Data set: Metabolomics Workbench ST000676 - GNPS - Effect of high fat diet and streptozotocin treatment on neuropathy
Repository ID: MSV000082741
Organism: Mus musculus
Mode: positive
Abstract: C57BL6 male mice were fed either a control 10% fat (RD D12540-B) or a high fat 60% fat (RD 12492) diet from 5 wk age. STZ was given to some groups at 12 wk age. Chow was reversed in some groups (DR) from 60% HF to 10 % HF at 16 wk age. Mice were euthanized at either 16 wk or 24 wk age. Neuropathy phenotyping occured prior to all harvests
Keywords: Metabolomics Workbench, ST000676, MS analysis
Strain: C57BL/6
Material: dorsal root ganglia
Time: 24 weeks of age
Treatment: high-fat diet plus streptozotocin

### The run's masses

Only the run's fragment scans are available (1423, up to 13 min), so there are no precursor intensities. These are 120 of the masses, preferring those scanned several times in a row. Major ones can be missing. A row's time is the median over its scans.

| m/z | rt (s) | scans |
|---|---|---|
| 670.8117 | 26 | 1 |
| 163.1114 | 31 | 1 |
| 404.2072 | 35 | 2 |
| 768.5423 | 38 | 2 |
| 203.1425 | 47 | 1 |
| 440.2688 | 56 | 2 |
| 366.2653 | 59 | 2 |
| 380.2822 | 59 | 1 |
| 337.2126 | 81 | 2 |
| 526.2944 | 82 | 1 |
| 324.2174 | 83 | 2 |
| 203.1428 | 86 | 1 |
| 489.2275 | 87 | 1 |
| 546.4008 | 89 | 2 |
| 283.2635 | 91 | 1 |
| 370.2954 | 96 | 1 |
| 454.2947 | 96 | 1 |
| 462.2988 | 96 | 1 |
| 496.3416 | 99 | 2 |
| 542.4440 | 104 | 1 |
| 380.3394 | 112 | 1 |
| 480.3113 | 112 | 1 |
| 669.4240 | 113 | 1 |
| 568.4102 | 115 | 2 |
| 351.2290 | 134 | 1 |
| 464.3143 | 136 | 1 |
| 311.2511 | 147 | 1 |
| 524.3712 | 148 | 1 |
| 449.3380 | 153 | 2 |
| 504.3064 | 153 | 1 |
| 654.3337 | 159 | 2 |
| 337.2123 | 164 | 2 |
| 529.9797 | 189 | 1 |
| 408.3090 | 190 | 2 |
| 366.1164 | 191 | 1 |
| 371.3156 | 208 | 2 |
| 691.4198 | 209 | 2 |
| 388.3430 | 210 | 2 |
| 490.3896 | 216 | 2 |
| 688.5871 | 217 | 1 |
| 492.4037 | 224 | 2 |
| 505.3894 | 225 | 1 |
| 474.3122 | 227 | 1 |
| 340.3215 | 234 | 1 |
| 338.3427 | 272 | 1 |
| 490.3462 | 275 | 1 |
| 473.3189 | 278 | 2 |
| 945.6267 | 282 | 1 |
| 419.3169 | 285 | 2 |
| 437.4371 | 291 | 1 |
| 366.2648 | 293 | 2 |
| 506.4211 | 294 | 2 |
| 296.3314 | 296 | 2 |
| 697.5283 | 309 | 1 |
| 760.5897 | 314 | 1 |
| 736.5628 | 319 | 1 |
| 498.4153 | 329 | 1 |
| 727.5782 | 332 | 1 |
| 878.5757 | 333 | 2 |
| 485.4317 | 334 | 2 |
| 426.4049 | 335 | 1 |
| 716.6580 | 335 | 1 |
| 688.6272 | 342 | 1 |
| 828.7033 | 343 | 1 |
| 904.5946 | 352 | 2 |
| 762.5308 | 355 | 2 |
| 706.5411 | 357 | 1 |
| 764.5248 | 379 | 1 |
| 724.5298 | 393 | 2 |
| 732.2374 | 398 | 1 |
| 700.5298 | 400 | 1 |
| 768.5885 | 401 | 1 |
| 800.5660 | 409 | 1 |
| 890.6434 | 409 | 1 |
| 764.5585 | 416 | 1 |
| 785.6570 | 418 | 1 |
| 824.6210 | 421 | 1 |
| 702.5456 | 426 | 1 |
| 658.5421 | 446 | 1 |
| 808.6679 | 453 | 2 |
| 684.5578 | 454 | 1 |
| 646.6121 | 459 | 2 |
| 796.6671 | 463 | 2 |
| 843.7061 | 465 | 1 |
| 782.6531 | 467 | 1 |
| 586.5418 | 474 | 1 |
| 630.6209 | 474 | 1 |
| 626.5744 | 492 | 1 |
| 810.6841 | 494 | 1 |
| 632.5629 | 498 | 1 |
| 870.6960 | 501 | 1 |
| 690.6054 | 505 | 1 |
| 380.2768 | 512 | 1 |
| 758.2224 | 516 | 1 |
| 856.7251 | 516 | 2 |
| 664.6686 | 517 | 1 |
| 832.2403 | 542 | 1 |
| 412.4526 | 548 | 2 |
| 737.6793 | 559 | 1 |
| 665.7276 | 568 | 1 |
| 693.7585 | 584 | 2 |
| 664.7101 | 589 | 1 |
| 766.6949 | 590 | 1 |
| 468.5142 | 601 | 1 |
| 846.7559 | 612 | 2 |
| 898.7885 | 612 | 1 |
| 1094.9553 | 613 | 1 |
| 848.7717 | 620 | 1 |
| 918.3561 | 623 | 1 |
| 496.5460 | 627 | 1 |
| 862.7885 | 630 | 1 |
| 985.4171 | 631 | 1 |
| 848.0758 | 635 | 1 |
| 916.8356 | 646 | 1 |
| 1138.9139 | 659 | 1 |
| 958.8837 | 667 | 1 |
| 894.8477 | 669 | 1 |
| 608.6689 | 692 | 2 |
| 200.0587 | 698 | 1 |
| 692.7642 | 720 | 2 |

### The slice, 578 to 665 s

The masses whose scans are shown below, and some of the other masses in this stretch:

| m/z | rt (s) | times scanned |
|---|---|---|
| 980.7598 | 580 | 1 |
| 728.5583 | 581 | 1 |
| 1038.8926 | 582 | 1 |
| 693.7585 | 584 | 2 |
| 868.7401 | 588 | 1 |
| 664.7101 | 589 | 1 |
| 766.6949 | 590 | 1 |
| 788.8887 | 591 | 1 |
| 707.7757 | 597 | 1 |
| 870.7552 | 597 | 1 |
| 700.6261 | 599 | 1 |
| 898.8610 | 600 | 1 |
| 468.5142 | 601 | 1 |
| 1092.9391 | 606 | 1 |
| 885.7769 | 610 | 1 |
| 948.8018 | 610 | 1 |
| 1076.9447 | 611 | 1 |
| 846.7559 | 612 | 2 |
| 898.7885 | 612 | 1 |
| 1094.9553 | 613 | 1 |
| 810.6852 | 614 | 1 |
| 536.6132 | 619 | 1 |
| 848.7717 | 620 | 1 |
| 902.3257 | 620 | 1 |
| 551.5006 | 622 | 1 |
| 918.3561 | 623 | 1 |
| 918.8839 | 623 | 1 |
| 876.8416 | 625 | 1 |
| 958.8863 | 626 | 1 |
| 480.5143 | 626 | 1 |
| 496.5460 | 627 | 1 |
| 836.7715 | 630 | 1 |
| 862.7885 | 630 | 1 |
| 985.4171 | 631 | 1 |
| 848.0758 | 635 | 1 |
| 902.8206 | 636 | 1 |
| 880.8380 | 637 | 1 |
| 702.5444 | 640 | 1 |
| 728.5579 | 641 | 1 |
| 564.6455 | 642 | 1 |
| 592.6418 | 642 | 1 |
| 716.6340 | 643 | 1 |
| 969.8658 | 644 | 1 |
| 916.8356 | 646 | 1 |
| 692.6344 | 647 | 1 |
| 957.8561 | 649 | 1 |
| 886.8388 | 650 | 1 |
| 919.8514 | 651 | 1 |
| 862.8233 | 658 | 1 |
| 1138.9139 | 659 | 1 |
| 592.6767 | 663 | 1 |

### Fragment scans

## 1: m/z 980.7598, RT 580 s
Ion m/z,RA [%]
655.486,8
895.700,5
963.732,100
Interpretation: Ion formula probably C58H103NNaO9+. This ion alone may not settle the call. Confidence 0.66.
Annotated peaks: 655.486: C39H68NaO6+; 963.732: C58H100NaO9+ loss of NH3

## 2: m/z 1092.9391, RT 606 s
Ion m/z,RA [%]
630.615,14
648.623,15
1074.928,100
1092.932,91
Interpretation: Likely formula C66H125NO10 ([M+H]+, ion C66H126NO10+). Confidence 0.99. Likely class: Sphingolipids.
Annotated peaks: 630.615: C42H80NO2+; 1074.928: C66H124NO9+ loss of H2O; 1092.932: precursor
Structure candidates for C66H125NO10 [M+H]+, most likely first: CCCCCCC=CCCCCCCCCCC(=O)OC1C(OCC(NC(=O)C(O)CCCCCCCCCCCCCCCCCCCCCC)C(O)C=CCCCCCCCCCCCCC)OC(CO)C(O)C1O (0.15); not listed (0.85)

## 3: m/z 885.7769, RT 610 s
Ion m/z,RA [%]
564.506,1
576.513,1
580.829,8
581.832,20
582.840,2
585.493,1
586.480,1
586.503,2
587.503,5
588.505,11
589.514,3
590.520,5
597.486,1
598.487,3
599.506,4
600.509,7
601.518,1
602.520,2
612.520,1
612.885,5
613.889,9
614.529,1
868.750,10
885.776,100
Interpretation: Ion formula probably C56H102NO6+. The selected precursor is its M+1 isotope peak.

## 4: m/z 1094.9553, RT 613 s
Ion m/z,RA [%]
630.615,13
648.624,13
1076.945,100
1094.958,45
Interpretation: Tentatively CCCCCCCCCCCCCC=CC(O)C(COC1OC(CO)C(O)C(O)C1OC(=O)CCCCCCCCCCCCC)NC(=O)C(O)CCCCCCCCCCCCCCCCCCCCCCCCCC or a related isomer (C66H127NO10, [M+H]+). Confidence 0.52. Likely class: Sphingolipids.
Annotated peaks: 630.615: C42H80NO2+; 648.624: C42H82NO3+; 1076.945: C66H126NO9+ loss of H2O; 1094.958: precursor

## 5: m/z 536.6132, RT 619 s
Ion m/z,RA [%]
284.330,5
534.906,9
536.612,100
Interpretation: Likely formula C37H78N ([M]+, ion C37H78N+).

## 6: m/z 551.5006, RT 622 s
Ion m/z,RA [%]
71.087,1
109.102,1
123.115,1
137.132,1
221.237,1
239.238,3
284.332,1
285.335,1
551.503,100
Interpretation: Ion formula probably C35H67O4+. This scan alone may not settle the call. Confidence 0.74.
Annotated peaks: 71.087: C5H11+; 109.102: C8H13+; 137.132: C10H17+; 239.238: C16H31O+; 551.503: precursor

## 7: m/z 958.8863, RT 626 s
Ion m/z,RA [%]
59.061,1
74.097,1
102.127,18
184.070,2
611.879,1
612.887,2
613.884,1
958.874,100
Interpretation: Ion formula C61H116NO6+; adduct and structure open. This scan alone may not settle the call. Confidence 0.96.

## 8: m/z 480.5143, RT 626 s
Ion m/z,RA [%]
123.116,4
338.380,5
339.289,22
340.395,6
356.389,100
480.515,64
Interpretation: Ion formula probably C32H66NO+. Confidence 0.66.
Annotated peaks: 123.116: C9H15+; 340.395: C23H50N+; 356.389: C23H50NO+; 480.515: precursor

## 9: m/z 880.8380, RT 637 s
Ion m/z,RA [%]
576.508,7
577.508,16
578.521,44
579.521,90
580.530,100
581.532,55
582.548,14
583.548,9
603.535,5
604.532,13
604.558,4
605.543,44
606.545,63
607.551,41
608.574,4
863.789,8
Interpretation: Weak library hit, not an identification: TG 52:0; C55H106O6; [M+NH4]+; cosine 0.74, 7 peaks.

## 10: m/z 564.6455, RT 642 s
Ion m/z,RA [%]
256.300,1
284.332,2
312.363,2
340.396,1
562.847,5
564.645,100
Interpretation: Ion formula probably C39H82N+.

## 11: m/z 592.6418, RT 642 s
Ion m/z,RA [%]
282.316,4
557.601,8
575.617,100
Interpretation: Ion formula C40H82NO+; adduct and structure open. This scan alone may not settle the call.

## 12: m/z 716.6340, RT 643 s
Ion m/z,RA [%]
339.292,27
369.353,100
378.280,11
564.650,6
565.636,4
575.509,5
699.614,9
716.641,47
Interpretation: Ion formula probably C49H82NO2+. Confidence 0.86. Likely class: Steroids and steroid derivatives. This scan alone may not settle the call.
Annotated peaks: 339.292: C24H37N+•; 369.353: C27H45+; 378.280: C26H36NO+; 716.641: precursor

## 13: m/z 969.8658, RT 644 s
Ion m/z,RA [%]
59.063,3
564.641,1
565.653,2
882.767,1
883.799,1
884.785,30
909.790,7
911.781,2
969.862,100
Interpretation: Ion formula probably C61H113N2O6+. This ion alone may not settle the call. Confidence 0.74.
Annotated peaks: 564.641: C39H82N+; 883.799: C60H103N2O2+; 884.785: C60H102NO3+; 909.790: C59H105O6+ loss of C2H8N2; 911.781: C57H103N2O6+ loss of C4H10; 969.862: precursor

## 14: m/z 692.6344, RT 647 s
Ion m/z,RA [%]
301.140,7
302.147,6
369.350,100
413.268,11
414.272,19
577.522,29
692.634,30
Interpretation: Ion formula probably C47H82NO2+. Confidence 0.86.
Annotated peaks: 369.350: C27H45+; 577.522: C40H67NO+•; 692.634: precursor

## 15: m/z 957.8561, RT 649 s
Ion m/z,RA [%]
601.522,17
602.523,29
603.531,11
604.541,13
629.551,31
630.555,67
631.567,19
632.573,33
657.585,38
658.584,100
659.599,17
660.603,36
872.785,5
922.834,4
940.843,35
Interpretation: Ion formula probably C60H113N2O6+. This ion alone may not settle the call. Confidence 0.56.
Annotated peaks: 601.522: C39H69O4+; 629.551: C41H73O4+; 631.567: C41H75O4+; 657.585: C43H77O4+; 659.599: C43H79O4+; 872.785: C59H102NO3+

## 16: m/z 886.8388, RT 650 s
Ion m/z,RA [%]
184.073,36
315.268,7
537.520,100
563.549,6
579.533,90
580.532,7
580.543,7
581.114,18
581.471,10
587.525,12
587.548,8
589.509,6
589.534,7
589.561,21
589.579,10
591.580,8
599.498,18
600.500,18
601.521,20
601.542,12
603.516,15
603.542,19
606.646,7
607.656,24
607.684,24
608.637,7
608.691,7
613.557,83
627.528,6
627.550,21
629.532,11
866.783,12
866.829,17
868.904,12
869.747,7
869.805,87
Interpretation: Neutral losses: NH3 to 869.805, HF to 866.829.

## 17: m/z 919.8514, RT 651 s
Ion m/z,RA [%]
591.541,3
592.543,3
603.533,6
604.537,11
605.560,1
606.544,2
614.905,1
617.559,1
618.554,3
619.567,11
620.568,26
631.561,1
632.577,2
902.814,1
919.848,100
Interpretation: Ion formula C58H112NO6+; adduct and structure open. The selected precursor is its M+1 isotope peak.

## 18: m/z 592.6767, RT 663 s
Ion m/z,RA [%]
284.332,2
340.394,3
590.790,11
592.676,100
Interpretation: Ion formula probably C41H86N+.

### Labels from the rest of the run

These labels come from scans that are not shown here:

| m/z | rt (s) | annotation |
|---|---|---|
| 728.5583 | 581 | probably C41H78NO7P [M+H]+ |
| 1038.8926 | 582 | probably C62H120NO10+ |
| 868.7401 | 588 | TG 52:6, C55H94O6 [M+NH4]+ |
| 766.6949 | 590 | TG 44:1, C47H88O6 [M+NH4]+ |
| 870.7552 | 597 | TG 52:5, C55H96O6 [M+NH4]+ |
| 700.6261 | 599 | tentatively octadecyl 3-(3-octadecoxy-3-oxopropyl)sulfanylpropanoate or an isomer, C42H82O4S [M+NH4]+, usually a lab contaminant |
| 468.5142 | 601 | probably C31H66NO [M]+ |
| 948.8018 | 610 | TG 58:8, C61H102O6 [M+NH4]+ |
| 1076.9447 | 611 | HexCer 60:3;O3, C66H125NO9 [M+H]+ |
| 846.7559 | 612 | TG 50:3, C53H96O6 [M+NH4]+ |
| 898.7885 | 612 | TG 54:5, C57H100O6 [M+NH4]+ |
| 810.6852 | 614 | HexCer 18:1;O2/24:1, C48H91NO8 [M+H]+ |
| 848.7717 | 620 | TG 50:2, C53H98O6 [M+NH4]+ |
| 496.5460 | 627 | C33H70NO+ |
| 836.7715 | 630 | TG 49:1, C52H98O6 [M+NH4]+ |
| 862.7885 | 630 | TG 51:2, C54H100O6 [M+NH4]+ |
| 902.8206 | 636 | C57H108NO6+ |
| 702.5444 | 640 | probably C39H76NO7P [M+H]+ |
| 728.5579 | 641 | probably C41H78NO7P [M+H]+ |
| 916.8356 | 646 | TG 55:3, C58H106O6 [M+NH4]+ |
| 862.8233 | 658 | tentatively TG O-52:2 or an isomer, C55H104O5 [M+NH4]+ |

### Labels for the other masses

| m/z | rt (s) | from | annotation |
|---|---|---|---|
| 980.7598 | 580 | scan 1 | tentatively C58H103NNaO9+ |
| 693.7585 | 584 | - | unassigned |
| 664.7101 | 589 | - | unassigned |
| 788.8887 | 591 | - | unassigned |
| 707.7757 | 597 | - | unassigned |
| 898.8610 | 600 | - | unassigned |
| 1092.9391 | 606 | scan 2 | probably C66H125NO10 [M+H]+ |
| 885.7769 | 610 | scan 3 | perhaps an isotope peak of C56H102NO6+ |
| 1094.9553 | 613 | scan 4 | tentatively CCCCCCCCCCCCCC=CC(O)C(COC1OC(CO)C(O)C(O)C1OC(=O)CCCCCCCCCCCCC)NC(=O)C(O)CCCCCCCCCCCCCCCCCCCCCCCCCC or an isomer, C66H127NO10 [M+H]+ |
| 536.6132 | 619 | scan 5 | probably C37H78N [M]+ |
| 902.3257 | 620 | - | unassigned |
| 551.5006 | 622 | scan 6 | tentatively C35H67O4+ |
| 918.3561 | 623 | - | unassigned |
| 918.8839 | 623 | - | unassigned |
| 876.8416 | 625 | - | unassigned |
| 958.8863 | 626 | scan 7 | probably C61H116NO6+ |
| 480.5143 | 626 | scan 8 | tentatively C32H66NO+ |
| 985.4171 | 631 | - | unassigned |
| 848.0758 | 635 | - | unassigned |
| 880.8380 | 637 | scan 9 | unassigned |
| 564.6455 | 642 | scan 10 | tentatively C39H82N+ |
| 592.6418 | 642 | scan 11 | probably C40H82NO+ |
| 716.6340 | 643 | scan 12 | tentatively C49H82NO2+ |
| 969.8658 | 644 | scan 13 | tentatively C61H113N2O6+ |
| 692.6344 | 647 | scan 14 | tentatively C47H82NO2+ |
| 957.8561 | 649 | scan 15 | tentatively C60H113N2O6+ |
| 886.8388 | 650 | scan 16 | unassigned |
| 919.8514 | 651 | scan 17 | perhaps an isotope peak of C58H112NO6+ |
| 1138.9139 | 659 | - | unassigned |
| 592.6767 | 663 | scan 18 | tentatively C41H86N+ |